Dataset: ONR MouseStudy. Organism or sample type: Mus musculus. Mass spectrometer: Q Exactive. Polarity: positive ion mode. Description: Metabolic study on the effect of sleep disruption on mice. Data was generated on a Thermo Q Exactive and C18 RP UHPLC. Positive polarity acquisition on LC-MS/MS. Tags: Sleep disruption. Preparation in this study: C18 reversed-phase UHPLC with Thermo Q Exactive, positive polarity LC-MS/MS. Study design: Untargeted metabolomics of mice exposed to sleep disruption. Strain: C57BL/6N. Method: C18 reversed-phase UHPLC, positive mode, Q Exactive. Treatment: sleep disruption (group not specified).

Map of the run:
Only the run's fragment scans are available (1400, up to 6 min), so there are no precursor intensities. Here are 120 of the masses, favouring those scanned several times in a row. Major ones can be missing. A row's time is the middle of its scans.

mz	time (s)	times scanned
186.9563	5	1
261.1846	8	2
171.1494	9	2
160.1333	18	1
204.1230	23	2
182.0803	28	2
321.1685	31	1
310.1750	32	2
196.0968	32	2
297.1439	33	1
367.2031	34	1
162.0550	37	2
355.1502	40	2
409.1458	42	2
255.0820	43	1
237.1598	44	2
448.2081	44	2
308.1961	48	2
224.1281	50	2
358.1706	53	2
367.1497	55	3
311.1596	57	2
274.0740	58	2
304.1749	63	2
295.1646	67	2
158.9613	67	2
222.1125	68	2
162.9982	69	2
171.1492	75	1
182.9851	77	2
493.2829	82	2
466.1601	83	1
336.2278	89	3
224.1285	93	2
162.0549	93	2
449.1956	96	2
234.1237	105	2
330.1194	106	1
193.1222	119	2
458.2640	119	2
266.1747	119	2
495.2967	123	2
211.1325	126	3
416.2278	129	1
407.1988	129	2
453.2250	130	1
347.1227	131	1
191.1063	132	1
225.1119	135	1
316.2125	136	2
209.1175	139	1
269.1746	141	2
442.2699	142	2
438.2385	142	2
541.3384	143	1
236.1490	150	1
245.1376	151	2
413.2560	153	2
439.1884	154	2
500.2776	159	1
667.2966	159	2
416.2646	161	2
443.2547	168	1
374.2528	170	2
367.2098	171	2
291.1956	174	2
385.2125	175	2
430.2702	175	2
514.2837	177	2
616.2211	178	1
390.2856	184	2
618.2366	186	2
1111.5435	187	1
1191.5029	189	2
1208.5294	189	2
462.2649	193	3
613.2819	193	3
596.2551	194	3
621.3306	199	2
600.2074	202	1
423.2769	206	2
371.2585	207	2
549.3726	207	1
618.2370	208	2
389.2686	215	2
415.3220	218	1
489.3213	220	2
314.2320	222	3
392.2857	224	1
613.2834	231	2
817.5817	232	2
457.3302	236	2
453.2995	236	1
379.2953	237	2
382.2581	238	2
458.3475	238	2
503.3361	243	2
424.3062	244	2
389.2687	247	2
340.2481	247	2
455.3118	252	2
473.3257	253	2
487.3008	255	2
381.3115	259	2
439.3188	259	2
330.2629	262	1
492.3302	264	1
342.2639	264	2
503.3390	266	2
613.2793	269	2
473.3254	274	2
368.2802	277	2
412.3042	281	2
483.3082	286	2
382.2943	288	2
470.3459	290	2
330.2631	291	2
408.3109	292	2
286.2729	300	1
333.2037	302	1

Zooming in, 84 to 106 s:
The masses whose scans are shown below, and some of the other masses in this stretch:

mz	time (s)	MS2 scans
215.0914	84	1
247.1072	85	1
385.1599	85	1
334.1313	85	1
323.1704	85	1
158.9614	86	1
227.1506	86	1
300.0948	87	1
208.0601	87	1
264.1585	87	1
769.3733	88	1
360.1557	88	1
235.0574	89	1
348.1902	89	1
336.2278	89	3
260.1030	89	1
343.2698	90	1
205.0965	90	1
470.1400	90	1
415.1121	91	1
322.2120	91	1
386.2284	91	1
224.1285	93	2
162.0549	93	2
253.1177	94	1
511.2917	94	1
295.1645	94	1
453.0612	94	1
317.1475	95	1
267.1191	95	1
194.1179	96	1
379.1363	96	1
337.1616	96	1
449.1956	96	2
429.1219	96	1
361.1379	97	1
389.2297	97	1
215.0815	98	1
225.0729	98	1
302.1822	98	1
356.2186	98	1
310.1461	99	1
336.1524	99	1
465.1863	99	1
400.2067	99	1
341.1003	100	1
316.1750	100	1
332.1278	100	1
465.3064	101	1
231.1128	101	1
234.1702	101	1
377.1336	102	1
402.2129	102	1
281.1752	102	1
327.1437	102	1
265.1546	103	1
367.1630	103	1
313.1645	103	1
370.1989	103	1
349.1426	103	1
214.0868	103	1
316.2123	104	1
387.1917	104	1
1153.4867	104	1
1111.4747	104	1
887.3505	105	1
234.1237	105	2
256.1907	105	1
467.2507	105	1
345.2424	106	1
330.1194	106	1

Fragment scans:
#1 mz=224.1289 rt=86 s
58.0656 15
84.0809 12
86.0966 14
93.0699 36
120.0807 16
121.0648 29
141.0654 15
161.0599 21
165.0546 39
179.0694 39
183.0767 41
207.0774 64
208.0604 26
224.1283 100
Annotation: Best ion formula, uncertain: C12H18NO3+.
Peak assignments: 224.1283 = precursor; 179.0694 = C10H11O3+; 165.0546 = C9H9O3+; 161.0599 = C10H9O2+; 121.0648 = C8H9O+; 120.0807 = C8H10N+; 93.0699 = C7H9+; 86.0966 = C5H12N+; 84.0809 = C5H10N+; 58.0656 = C3H8N+

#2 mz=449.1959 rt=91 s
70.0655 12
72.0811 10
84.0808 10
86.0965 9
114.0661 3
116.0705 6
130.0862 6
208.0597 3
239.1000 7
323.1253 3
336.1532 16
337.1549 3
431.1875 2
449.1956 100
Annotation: Losses from the precursor: H2O to 431.1875. Fragments with one fitting formula: 116.0705 C5H10NO2+, 86.0965 C5H12N+, 84.0808 C5H10N+, 72.0811 C4H10N+, 70.0655 C4H8N+. Possible markers: 86.0965 (leucine or isoleucine immonium), 84.0808 (lysine or pipecolate immonium), 70.0655 (proline immonium). Formula candidates: C19H33N2O8S+ 0.08. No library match.

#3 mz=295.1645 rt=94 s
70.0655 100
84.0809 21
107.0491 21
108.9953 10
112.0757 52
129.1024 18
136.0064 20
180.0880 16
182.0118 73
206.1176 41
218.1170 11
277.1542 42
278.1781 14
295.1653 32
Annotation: Best ion formula, uncertain: C15H23N2O4+.
Possible structures for C15H22N2O4 [M+H]+ (probability): 2-(6-aminohexanoylamino)-3-(4-hydroxyphenyl)propanoic acid, NCCCCCC(=O)NC(Cc1ccc(O)cc1)C(=O)O: 0.11; NCCCCC(NC(=O)CCc1ccc(O)cc1)C(=O)O (in silico): 0.07; something else: 0.82
Peak assignments: 295.1653 = precursor; 277.1542 = C15H21N2O3+; 218.1170 = C13H16NO2+; 206.1176 = C12H16NO2+; 129.1024 = C6H13N2O+; 112.0757 = C6H10NO+; 107.0491 = C7H7O+; 84.0809 = C5H10N+; 70.0655 = C4H8N+

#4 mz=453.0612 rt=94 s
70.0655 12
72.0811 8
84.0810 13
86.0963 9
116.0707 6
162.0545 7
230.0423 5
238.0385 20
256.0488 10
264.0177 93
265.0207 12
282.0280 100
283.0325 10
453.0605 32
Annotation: Fragments with one fitting formula: 116.0707 C5H10NO2+, 86.0963 C5H12N+, 84.0810 C5H10N+, 72.0811 C4H10N+, 70.0655 C4H8N+. No confident formula. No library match.

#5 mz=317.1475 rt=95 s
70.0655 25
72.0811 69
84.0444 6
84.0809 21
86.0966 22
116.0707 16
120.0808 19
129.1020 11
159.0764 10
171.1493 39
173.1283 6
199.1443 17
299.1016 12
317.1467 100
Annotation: Tentatively H-Leu-Tyr-OH, CC(C)CC(N)C(=O)NC(Cc1ccc(O)cc1)C(=O)O or a related isomer (C15H22N2O4, [M+Na]+). This ion alone may not settle the call.
Peak assignments: 317.1467 = precursor; 199.1443 = C10H19N2O2+; 173.1283 = C8H17N2O2+; 171.1493 = C9H19N2O+; 159.0764 = C6H11N2O3+; 129.1020 = C6H13N2O+; 120.0808 = C8H10N+; 116.0707 = C5H10NO2+; 86.0966 = C5H12N+; 84.0809 = C5H10N+; 84.0444 = C4H6NO+; 72.0811 = C4H10N+; 70.0655 = C4H8N+

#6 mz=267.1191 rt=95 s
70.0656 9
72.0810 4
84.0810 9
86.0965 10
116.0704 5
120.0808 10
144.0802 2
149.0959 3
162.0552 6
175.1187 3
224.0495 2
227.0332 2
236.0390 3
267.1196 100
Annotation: Fragments with one fitting formula: 144.0802 C10H10N+, 116.0704 C5H10NO2+, 72.0810 C4H10N+, 70.0656 C4H8N+. Possible markers: 70.0656 (proline immonium). No confident formula. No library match.

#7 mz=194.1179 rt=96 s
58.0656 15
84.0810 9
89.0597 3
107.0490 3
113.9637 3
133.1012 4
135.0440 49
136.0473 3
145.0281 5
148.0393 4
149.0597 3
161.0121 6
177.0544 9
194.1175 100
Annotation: C11H16NO2+; most likely C11H15NO2 as [M+H]+. No structure assigned.
Peak assignments: 194.1175 = precursor; 149.0597 = C9H9O2+; 135.0440 = C8H7O2+; 107.0490 = C7H7O+; 84.0810 = C5H10N+; 58.0656 = C3H8N+

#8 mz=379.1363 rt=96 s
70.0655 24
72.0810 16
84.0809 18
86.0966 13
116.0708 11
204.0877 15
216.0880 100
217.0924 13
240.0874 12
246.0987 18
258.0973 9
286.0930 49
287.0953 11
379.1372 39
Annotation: C15H19N6O6+; most likely C15H18N6O6 as [M+H]+. No structure assigned.
Possible structures for C15H18N6O6 [M+H]+ (probability): COC(=O)NC(C(=O)O)C(O)Cc1c(C)nc2n(C)c3nc[nH]c3c(=O)n12 (in silico): 0.22; something else: 0.78
Peak assignments: 379.1372 = precursor; 286.0930 = C13H12N5O3+; 116.0708 = C5H10NO2+; 86.0966 = C5H12N+; 84.0809 = C5H10N+; 72.0810 = C4H10N+; 70.0655 = C4H8N+

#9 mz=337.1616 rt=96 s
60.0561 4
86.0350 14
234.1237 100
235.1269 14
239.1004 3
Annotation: Best ion formula, uncertain: C16H26NaO6+. The call may need more than this one scan.

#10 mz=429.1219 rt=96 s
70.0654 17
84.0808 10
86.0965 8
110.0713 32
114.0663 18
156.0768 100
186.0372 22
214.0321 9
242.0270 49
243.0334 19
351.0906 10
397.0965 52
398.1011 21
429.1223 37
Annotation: Losses from the precursor: CH4O to 397.0965. Fragments with one fitting formula: 86.0965 C5H12N+, 84.0808 C5H10N+, 70.0654 C4H8N+. Possible markers: 70.0654 (proline immonium). Formula candidates: C20H21N4O5S+ 0.16. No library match.

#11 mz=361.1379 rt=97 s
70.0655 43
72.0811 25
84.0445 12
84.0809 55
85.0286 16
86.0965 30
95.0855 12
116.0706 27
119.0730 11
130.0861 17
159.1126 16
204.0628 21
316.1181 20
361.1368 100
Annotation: Losses from the precursor: CH3NO to 316.1181. Fragments with one fitting formula: 116.0706 C5H10NO2+, 95.0855 C7H11+, 86.0965 C5H12N+, 85.0286 C4H5O2+, 84.0809 C5H10N+, 84.0445 C4H6NO+, 72.0811 C4H10N+, 70.0655 C4H8N+. Possible markers: 86.0965 (leucine or isoleucine immonium), 84.0809 (lysine or pipecolate immonium), 84.0445 (glutamate or glutamine fragment). Formula candidates: C18H21N2O6+ 0.16. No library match.

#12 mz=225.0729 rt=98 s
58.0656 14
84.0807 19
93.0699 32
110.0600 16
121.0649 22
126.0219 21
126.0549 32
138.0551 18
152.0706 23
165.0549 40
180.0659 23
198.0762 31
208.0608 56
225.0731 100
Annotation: Fragments with one fitting formula: 93.0699 C7H9+. No confident formula. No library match.

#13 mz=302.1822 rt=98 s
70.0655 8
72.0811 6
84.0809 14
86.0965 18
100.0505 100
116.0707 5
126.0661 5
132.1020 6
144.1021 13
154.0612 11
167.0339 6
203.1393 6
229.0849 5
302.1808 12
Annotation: Best ion formula, uncertain: C12H24N5O4+.
Peak assignments: 302.1808 = precursor; 203.1393 = C9H19N2O3+; 154.0612 = C6H8N3O2+; 144.1021 = C7H14NO2+; 132.1020 = C6H14NO2+; 126.0661 = C5H8N3O+; 116.0707 = C5H10NO2+; 100.0505 = C3H6N3O+; 86.0965 = C5H12N+; 84.0809 = C5H10N+; 72.0811 = C4H10N+; 70.0655 = C4H8N+

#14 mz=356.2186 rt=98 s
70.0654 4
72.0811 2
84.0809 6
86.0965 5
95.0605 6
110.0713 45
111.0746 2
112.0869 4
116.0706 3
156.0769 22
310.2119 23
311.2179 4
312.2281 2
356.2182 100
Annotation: C17H30N3O5+; most likely C17H29N3O5 as [M+H]+. No structure assigned.
Peak assignments: 356.2182 = precursor; 312.2281 = C16H30N3O3+; 310.2119 = C16H28N3O3+; 156.0769 = C6H10N3O2+; 116.0706 = C5H10NO2+; 112.0869 = C5H10N3+; 110.0713 = C5H8N3+; 95.0605 = C5H7N2+; 86.0965 = C5H12N+; 84.0809 = C5H10N+; 72.0811 = C4H10N+; 70.0654 = C4H8N+

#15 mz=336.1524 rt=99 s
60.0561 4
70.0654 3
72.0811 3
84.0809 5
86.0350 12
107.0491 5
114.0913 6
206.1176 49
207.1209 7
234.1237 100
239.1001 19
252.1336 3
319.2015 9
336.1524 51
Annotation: C14H23N3NaO5+; most likely C14H23N3O5 as [M+Na]+. No structure assigned. This ion alone may not settle the call.
Peak assignments: 336.1524 = precursor; 239.1001 = C9H16N2NaO4+; 234.1237 = C12H16N3O2+; 206.1176 = C12H16NO2+; 114.0913 = C6H12NO+; 107.0491 = C7H7O+; 84.0809 = C5H10N+

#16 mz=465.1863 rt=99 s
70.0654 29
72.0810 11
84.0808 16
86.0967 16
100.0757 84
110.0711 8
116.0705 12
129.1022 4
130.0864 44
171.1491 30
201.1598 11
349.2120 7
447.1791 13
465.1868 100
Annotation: Fragments with one fitting formula: 116.0705 C5H10NO2+, 86.0967 C5H12N+, 84.0808 C5H10N+, 72.0810 C4H10N+, 70.0654 C4H8N+. Possible markers: 86.0967 (leucine or isoleucine immonium), 84.0808 (lysine or pipecolate immonium), 70.0654 (proline immonium). Formula candidates: C22H29N2O9+ 0.48. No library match.

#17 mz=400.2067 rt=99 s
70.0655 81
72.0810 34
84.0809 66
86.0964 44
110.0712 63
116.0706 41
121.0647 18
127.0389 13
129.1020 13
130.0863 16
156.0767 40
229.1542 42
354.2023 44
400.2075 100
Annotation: Best ion formula, uncertain: C18H30N3O7+. This ion alone may not settle the call.
Peak assignments: 400.2075 = precursor; 354.2023 = C17H28N3O5+; 229.1542 = C11H21N2O3+; 156.0767 = C6H10N3O2+; 130.0863 = C6H12NO2+; 129.1020 = C6H13N2O+; 127.0389 = C6H7O3+; 121.0647 = C8H9O+; 116.0706 = C5H10NO2+; 110.0712 = C5H8N3+; 86.0964 = C5H12N+; 84.0809 = C5H10N+; 72.0810 = C4H10N+; 70.0655 = C4H8N+

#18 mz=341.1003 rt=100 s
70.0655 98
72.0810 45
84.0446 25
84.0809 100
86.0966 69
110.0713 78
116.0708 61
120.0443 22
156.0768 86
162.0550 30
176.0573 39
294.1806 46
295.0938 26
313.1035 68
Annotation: Losses from the precursor: CH2O2 to 295.0938. Fragments with one fitting formula: 116.0708 C5H10NO2+, 86.0966 C5H12N+, 84.0809 C5H10N+, 84.0446 C4H6NO+, 72.0810 C4H10N+, 70.0655 C4H8N+. Possible markers: 86.0966 (leucine or isoleucine immonium), 84.0809 (lysine or pipecolate immonium), 84.0446 (glutamate or glutamine fragment). No confident formula. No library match.

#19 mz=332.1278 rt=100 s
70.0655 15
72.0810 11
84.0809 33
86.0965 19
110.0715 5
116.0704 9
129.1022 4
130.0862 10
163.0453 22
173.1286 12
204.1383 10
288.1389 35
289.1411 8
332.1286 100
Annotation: Losses from the precursor: CO2 to 288.1389. Fragments with one fitting formula: 116.0704 C5H10NO2+, 86.0965 C5H12N+, 84.0809 C5H10N+, 72.0810 C4H10N+, 70.0655 C4H8N+. Possible markers: 86.0965 (leucine or isoleucine immonium), 84.0809 (lysine or pipecolate immonium), 70.0655 (proline immonium). Formula candidates: C13H22N3O5S+ 0.13. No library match.

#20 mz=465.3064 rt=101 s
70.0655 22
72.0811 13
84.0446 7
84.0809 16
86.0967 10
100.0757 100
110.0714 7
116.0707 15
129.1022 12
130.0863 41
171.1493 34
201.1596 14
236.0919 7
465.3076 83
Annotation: C24H41N4O5+; most likely C24H40N4O5 as [M+H]+. No structure assigned.
Possible structures for C24H40N4O5 [M+H]+ (probability): CC(=O)NCCCNCCCCN(CCCNC(=O)C(C)O)C(=O)CCc1ccc(O)cc1 (in silico): 0.11; something else: 0.89
Peak assignments: 465.3076 = precursor; 236.0919 = C12H14NO4+; 201.1596 = C10H21N2O2+; 171.1493 = C9H19N2O+; 130.0863 = C6H12NO2+; 129.1022 = C6H13N2O+; 116.0707 = C5H10NO2+; 110.0714 = C5H8N3+; 100.0757 = C5H10NO+; 86.0967 = C5H12N+; 84.0809 = C5H10N+; 84.0446 = C4H6NO+; 72.0811 = C4H10N+; 70.0655 = C4H8N+

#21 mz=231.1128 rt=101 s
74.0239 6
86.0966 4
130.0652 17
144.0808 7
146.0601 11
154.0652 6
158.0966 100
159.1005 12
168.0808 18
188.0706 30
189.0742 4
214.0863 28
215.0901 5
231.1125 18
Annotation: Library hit: Tetrahydroharman-3-carboxylic acid; C13H14N2O2; [M+H]+; CC1NC(C(=O)O)Cc2c1[nH]c1ccccc21.
Peak assignments: 231.1125 = precursor; 214.0863 = C13H12NO2+; 188.0706 = C11H10NO2+; 168.0808 = C12H10N+; 158.0966 = C11H12N+; 154.0652 = C11H8N+; 146.0601 = C9H8NO+; 144.0808 = C10H10N+; 130.0652 = C9H8N+ indolylmethyl (quinolinium); 74.0239 = C2H4NO2+

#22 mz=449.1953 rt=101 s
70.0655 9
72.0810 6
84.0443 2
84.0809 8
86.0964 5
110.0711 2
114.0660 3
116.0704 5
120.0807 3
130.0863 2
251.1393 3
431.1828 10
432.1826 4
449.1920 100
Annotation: Losses from the precursor: H2O to 431.1828. Fragments with one fitting formula: 120.0807 C8H10N+, 116.0704 C5H10NO2+, 86.0964 C5H12N+, 84.0809 C5H10N+, 84.0443 C4H6NO+, 72.0810 C4H10N+, 70.0655 C4H8N+. Possible markers: 120.0807 (phenylalanine immonium), 86.0964 (leucine or isoleucine immonium), 84.0809 (lysine or pipecolate immonium). Formula candidates: C22H30ClN4O4+ 0.13. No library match.

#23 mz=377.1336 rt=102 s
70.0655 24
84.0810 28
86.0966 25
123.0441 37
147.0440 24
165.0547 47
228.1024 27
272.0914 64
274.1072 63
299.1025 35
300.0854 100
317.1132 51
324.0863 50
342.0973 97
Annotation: Losses from the precursor: H2O + NH3 to 342.0973, C2H4O2 to 317.1132. Formula candidates: C18H21N2O7+ 0.72. If right, neutral C18H20N2O7, [M+H]+. Under C18H21N2O7+: peaks explained: 342.0973 C18H16NO6+, 324.0863 C18H14NO5+, 317.1132 C16H17N2O5+, 300.0854 C16H14NO5+, 299.1025 C16H15N2O4+, 274.1072 C15H16NO4+, 272.0914 C15H14NO4+, 228.1024 C14H14NO2+, 165.0547 C9H9O3+, 147.0440 C9H7O2+, 123.0441 C7H7O2+, 86.0966 C5H12N+, 84.0810 C5H10N+, 70.0655 C4H8N+. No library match.

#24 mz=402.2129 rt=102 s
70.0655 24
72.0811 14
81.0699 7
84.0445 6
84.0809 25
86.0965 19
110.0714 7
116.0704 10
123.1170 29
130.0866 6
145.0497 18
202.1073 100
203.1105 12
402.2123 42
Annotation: C19H32NO8+; most likely C19H31NO8 as [M+H]+. No structure assigned. Likely class: Carboxylic acids and derivatives.
Possible structures for C19H31NO8 [M+H]+ (probability): CC1(C)CC(OC(=O)CCC(=O)O)CC(C)(C)N1CCOC(=O)CCC(=O)O (in silico): 0.22; something else: 0.78
Peak assignments: 402.2123 = precursor; 202.1073 = C9H16NO4+; 145.0497 = C6H9O4+; 130.0866 = C6H12NO2+; 123.1170 = C9H15+; 116.0704 = C5H10NO2+; 86.0965 = C5H12N+; 84.0809 = C5H10N+; 84.0445 = C4H6NO+; 81.0699 = C6H9+; 72.0811 = C4H10N+; 70.0655 = C4H8N+

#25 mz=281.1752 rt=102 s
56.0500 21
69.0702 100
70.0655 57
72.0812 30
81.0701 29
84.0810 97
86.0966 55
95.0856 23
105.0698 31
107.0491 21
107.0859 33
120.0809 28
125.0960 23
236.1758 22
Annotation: Fragments with one fitting formula: 120.0809 C8H10N+, 107.0859 C8H11+, 105.0698 C8H9+, 95.0856 C7H11+, 86.0966 C5H12N+, 84.0810 C5H10N+, 81.0701 C6H9+, 72.0812 C4H10N+, 70.0655 C4H8N+, 69.0702 C5H9+, 56.0500 C3H6N+. Possible markers: 120.0809 (phenylalanine immonium), 86.0966 (leucine or isoleucine immonium), 84.0810 (lysine or pipecolate immonium). Formula candidates: C17H21N4+ 0.08. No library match.

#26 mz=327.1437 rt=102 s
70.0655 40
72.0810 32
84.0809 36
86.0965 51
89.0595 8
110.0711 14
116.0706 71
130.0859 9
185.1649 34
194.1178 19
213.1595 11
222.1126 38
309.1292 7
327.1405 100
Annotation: Fragments with one fitting formula: 116.0706 C5H10NO2+, 89.0595 C4H9O2+, 86.0965 C5H12N+, 84.0809 C5H10N+, 72.0810 C4H10N+, 70.0655 C4H8N+. Possible markers: 86.0965 (leucine or isoleucine immonium), 84.0809 (lysine or pipecolate immonium), 70.0655 (proline immonium). No confident formula. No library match.

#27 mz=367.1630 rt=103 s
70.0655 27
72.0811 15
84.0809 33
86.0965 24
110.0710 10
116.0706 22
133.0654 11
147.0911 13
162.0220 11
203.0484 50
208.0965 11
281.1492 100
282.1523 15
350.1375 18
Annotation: Losses from the precursor: NH3 to 350.1375. Fragments with one fitting formula: 147.0911 C9H11N2+, 116.0706 C5H10NO2+, 86.0965 C5H12N+, 84.0809 C5H10N+, 72.0811 C4H10N+, 70.0655 C4H8N+. Possible markers: 86.0965 (leucine or isoleucine immonium), 84.0809 (lysine or pipecolate immonium), 70.0655 (proline immonium). Formula candidates: C17H19N8O2+ 0.12. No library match.

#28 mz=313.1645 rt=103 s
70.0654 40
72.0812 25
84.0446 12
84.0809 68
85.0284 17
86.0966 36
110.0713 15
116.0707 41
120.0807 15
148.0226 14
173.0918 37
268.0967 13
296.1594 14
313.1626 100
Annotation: Fragments with one fitting formula: 120.0807 C8H10N+, 116.0707 C5H10NO2+, 86.0966 C5H12N+, 85.0284 C4H5O2+, 84.0809 C5H10N+, 84.0446 C4H6NO+, 72.0812 C4H10N+, 70.0654 C4H8N+. Possible markers: 120.0807 (phenylalanine immonium), 86.0966 (leucine or isoleucine immonium), 84.0809 (lysine or pipecolate immonium). No confident formula. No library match.

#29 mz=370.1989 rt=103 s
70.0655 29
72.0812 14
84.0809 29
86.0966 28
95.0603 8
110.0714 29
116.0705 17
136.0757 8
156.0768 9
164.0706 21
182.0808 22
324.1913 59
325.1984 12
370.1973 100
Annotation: C17H28N3O6+; most likely C17H27N3O6 as [M+H]+. No structure assigned. This scan alone may not settle the call.
Possible structures for C17H27N3O6 [M+H]+ (probability): O=C(O)CCCCCCCCC(O)C(=O)NC(Cc1cnc[nH]1)C(=O)O (in silico): 0.06; O=C(O)CCCCCCCC(O)CC(=O)NC(Cc1cnc[nH]1)C(=O)O (in silico): 0.04; something else: 0.90
Peak assignments: 370.1973 = precursor; 325.1984 = C16H27N3O4+•; 324.1913 = C16H26N3O4+; 182.0808 = C9H12NO3+; 164.0706 = C9H10NO2+; 156.0768 = C6H10N3O2+; 136.0757 = C8H10NO+; 116.0705 = C5H10NO2+; 110.0714 = C5H8N3+; 95.0603 = C5H7N2+; 86.0966 = C5H12N+; 84.0809 = C5H10N+; 72.0812 = C4H10N+; 70.0655 = C4H8N+

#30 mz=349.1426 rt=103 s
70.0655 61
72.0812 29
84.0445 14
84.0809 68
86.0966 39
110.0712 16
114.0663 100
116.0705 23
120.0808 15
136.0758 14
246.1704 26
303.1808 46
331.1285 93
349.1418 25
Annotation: Fragments with one fitting formula: 120.0808 C8H10N+, 116.0705 C5H10NO2+, 86.0966 C5H12N+, 84.0809 C5H10N+, 84.0445 C4H6NO+, 72.0812 C4H10N+, 70.0655 C4H8N+. Possible markers: 120.0808 (phenylalanine immonium), 86.0966 (leucine or isoleucine immonium), 84.0809 (lysine or pipecolate immonium). No confident formula. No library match.

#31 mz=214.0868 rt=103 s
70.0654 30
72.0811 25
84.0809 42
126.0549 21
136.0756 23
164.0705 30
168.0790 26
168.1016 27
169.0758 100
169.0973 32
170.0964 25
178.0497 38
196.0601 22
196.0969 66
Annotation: Elutes with scan 21, and the two masses fit one molecule, C13H14N2O2, as [M+H]+ there and [M+H-NH3]+ here. So this ion is probably C13H12NO2+.

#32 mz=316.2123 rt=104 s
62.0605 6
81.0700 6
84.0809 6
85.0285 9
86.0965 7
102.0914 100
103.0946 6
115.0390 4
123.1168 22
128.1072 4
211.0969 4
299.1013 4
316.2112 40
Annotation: C16H30NO5+; most likely C16H29NO5 as [M+H]+. No structure assigned.
Possible structures for C16H29NO5 [M+H]+ (probability): CC1(C)CC(OC(=O)CCCC(=O)O)CC(C)(C)N1CCO (in silico): 0.05; COC(=O)CCC(=O)OCCN1C(C)(C)CC(O)CC1(C)C: 0.03; COC(=O)CCC(=O)OC1CC(C)(C)N(CCO)C(C)(C)C1 (in silico): 0.03; something else: 0.89
Peak assignments: 316.2112 = precursor; 123.1168 = C9H15+; 102.0914 = C5H12NO+; 86.0965 = C5H12N+; 85.0285 = C4H5O2+; 84.0809 = C5H10N+; 81.0700 = C6H9+; 62.0605 = C2H8NO+

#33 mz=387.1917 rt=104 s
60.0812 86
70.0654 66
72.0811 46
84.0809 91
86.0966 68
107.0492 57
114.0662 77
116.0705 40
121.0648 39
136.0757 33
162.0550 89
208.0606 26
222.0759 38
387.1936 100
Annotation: C21H27N2O5+; most likely C21H27N2O5 as [M]+. No structure assigned.
Possible structures for C21H27N2O5 [M]+ (probability): C[N+](C)(C)C(Cc1ccc(O)cc1)C(=O)NC(Cc1ccc(O)cc1)C(=O)O (in silico): 0.22; something else: 0.78
Peak assignments: 387.1936 = precursor; 222.0759 = C11H12NO4+; 208.0606 = C10H10NO4+; 162.0550 = C9H8NO2+; 136.0757 = C8H10NO+; 121.0648 = C8H9O+; 116.0705 = C5H10NO2+; 107.0492 = C7H7O+; 86.0966 = C5H12N+; 84.0809 = C5H10N+; 72.0811 = C4H10N+; 70.0654 = C4H8N+; 60.0812 = C3H10N+

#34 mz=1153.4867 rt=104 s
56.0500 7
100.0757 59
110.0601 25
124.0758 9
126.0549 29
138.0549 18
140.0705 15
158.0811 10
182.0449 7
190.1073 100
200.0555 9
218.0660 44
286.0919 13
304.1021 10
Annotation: Fragments with one fitting formula: 56.0500 C3H6N+. No confident formula. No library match.

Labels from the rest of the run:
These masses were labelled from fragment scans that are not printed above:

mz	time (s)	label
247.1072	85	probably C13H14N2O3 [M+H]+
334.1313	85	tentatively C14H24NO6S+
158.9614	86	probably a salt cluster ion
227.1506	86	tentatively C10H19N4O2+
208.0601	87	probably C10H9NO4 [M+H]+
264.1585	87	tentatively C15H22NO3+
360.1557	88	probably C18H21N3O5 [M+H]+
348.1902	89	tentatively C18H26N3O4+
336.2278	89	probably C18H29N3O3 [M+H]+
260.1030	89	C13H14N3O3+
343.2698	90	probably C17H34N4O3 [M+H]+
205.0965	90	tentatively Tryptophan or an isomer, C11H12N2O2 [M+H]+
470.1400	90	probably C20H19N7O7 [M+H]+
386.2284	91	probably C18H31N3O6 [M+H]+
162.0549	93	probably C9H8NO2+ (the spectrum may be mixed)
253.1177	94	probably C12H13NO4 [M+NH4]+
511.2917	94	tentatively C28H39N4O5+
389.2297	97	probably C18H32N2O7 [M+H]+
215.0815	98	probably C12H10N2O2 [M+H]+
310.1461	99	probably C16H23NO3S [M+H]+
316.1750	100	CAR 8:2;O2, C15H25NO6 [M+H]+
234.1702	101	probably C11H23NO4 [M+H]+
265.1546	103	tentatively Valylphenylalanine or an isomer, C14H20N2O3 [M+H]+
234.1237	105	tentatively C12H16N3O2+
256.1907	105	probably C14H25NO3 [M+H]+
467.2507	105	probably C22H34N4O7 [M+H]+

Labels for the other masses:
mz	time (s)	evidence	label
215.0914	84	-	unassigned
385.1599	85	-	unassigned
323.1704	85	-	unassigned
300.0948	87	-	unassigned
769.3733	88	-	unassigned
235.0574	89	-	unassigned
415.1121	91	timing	probably [2M+H]+ of the molecule that gives 208.0601 (C10H9NO4)
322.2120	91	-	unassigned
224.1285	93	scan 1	tentatively C12H18NO3+
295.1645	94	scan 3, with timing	probably [M+H]+ of the molecule that gives 317.1475 (tentatively H-Leu-Tyr-OH or an isomer)
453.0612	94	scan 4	unassigned
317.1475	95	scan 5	tentatively H-Leu-Tyr-OH or an isomer, C15H22N2O4 [M+Na]+
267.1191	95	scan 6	unassigned
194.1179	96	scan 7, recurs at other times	probably C11H15NO2 [M+H]+ (perhaps background, or a peak's tail)
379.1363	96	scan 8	probably C15H18N6O6 [M+H]+
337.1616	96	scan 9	tentatively C16H26NaO6+
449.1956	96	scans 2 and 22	unassigned
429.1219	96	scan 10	unassigned
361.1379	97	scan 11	unassigned
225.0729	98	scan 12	unassigned
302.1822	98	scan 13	tentatively C12H24N5O4+
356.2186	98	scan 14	probably C17H29N3O5 [M+H]+
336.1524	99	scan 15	probably C14H23N3O5 [M+Na]+
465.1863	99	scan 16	unassigned
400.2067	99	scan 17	tentatively C18H30N3O7+
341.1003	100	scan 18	unassigned
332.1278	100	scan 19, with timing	probably [M+Na]+ of the molecule that gives 310.1461 (C16H23NO3S)
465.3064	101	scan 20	probably C24H40N4O5 [M+H]+
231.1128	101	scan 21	putatively Tetrahydroharman-3-carboxylic acid, C13H14N2O2 [M+H]+
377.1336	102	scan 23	unassigned
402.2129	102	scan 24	probably C19H31NO8 [M+H]+
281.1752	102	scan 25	unassigned
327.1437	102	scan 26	unassigned
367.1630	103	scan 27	unassigned
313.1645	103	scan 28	unassigned
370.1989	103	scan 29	probably C17H27N3O6 [M+H]+
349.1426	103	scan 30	unassigned
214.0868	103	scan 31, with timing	probably [M+H-NH3]+ of the molecule that gives 231.1128 (putatively Tetrahydroharman-3-carboxylic acid)
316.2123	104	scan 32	probably C16H29NO5 [M+H]+
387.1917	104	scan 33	probably C21H27N2O5 [M]+
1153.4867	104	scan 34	unassigned
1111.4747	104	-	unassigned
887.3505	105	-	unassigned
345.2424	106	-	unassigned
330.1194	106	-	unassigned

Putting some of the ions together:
- At 87 s, 2 masses probably come from one molecule, C10H9NO4: 208.0601 [M+H]+ and 415.1121 [2M+H]+.
- At 95 s, 2 masses probably come from one molecule, tentatively H-Leu-Tyr-OH or an isomer (C15H22N2O4): 317.1475 [M+Na]+ and 295.1645 [M+H]+.
- At 99 s, 2 masses probably come from one molecule, C16H23NO3S: 310.1461 [M+H]+ and 332.1278 [M+Na]+.
- At 101 s, 2 masses probably come from one molecule, putatively Tetrahydroharman-3-carboxylic acid (C13H14N2O2): 231.1128 [M+H]+ and 214.0868 [M+H-NH3]+.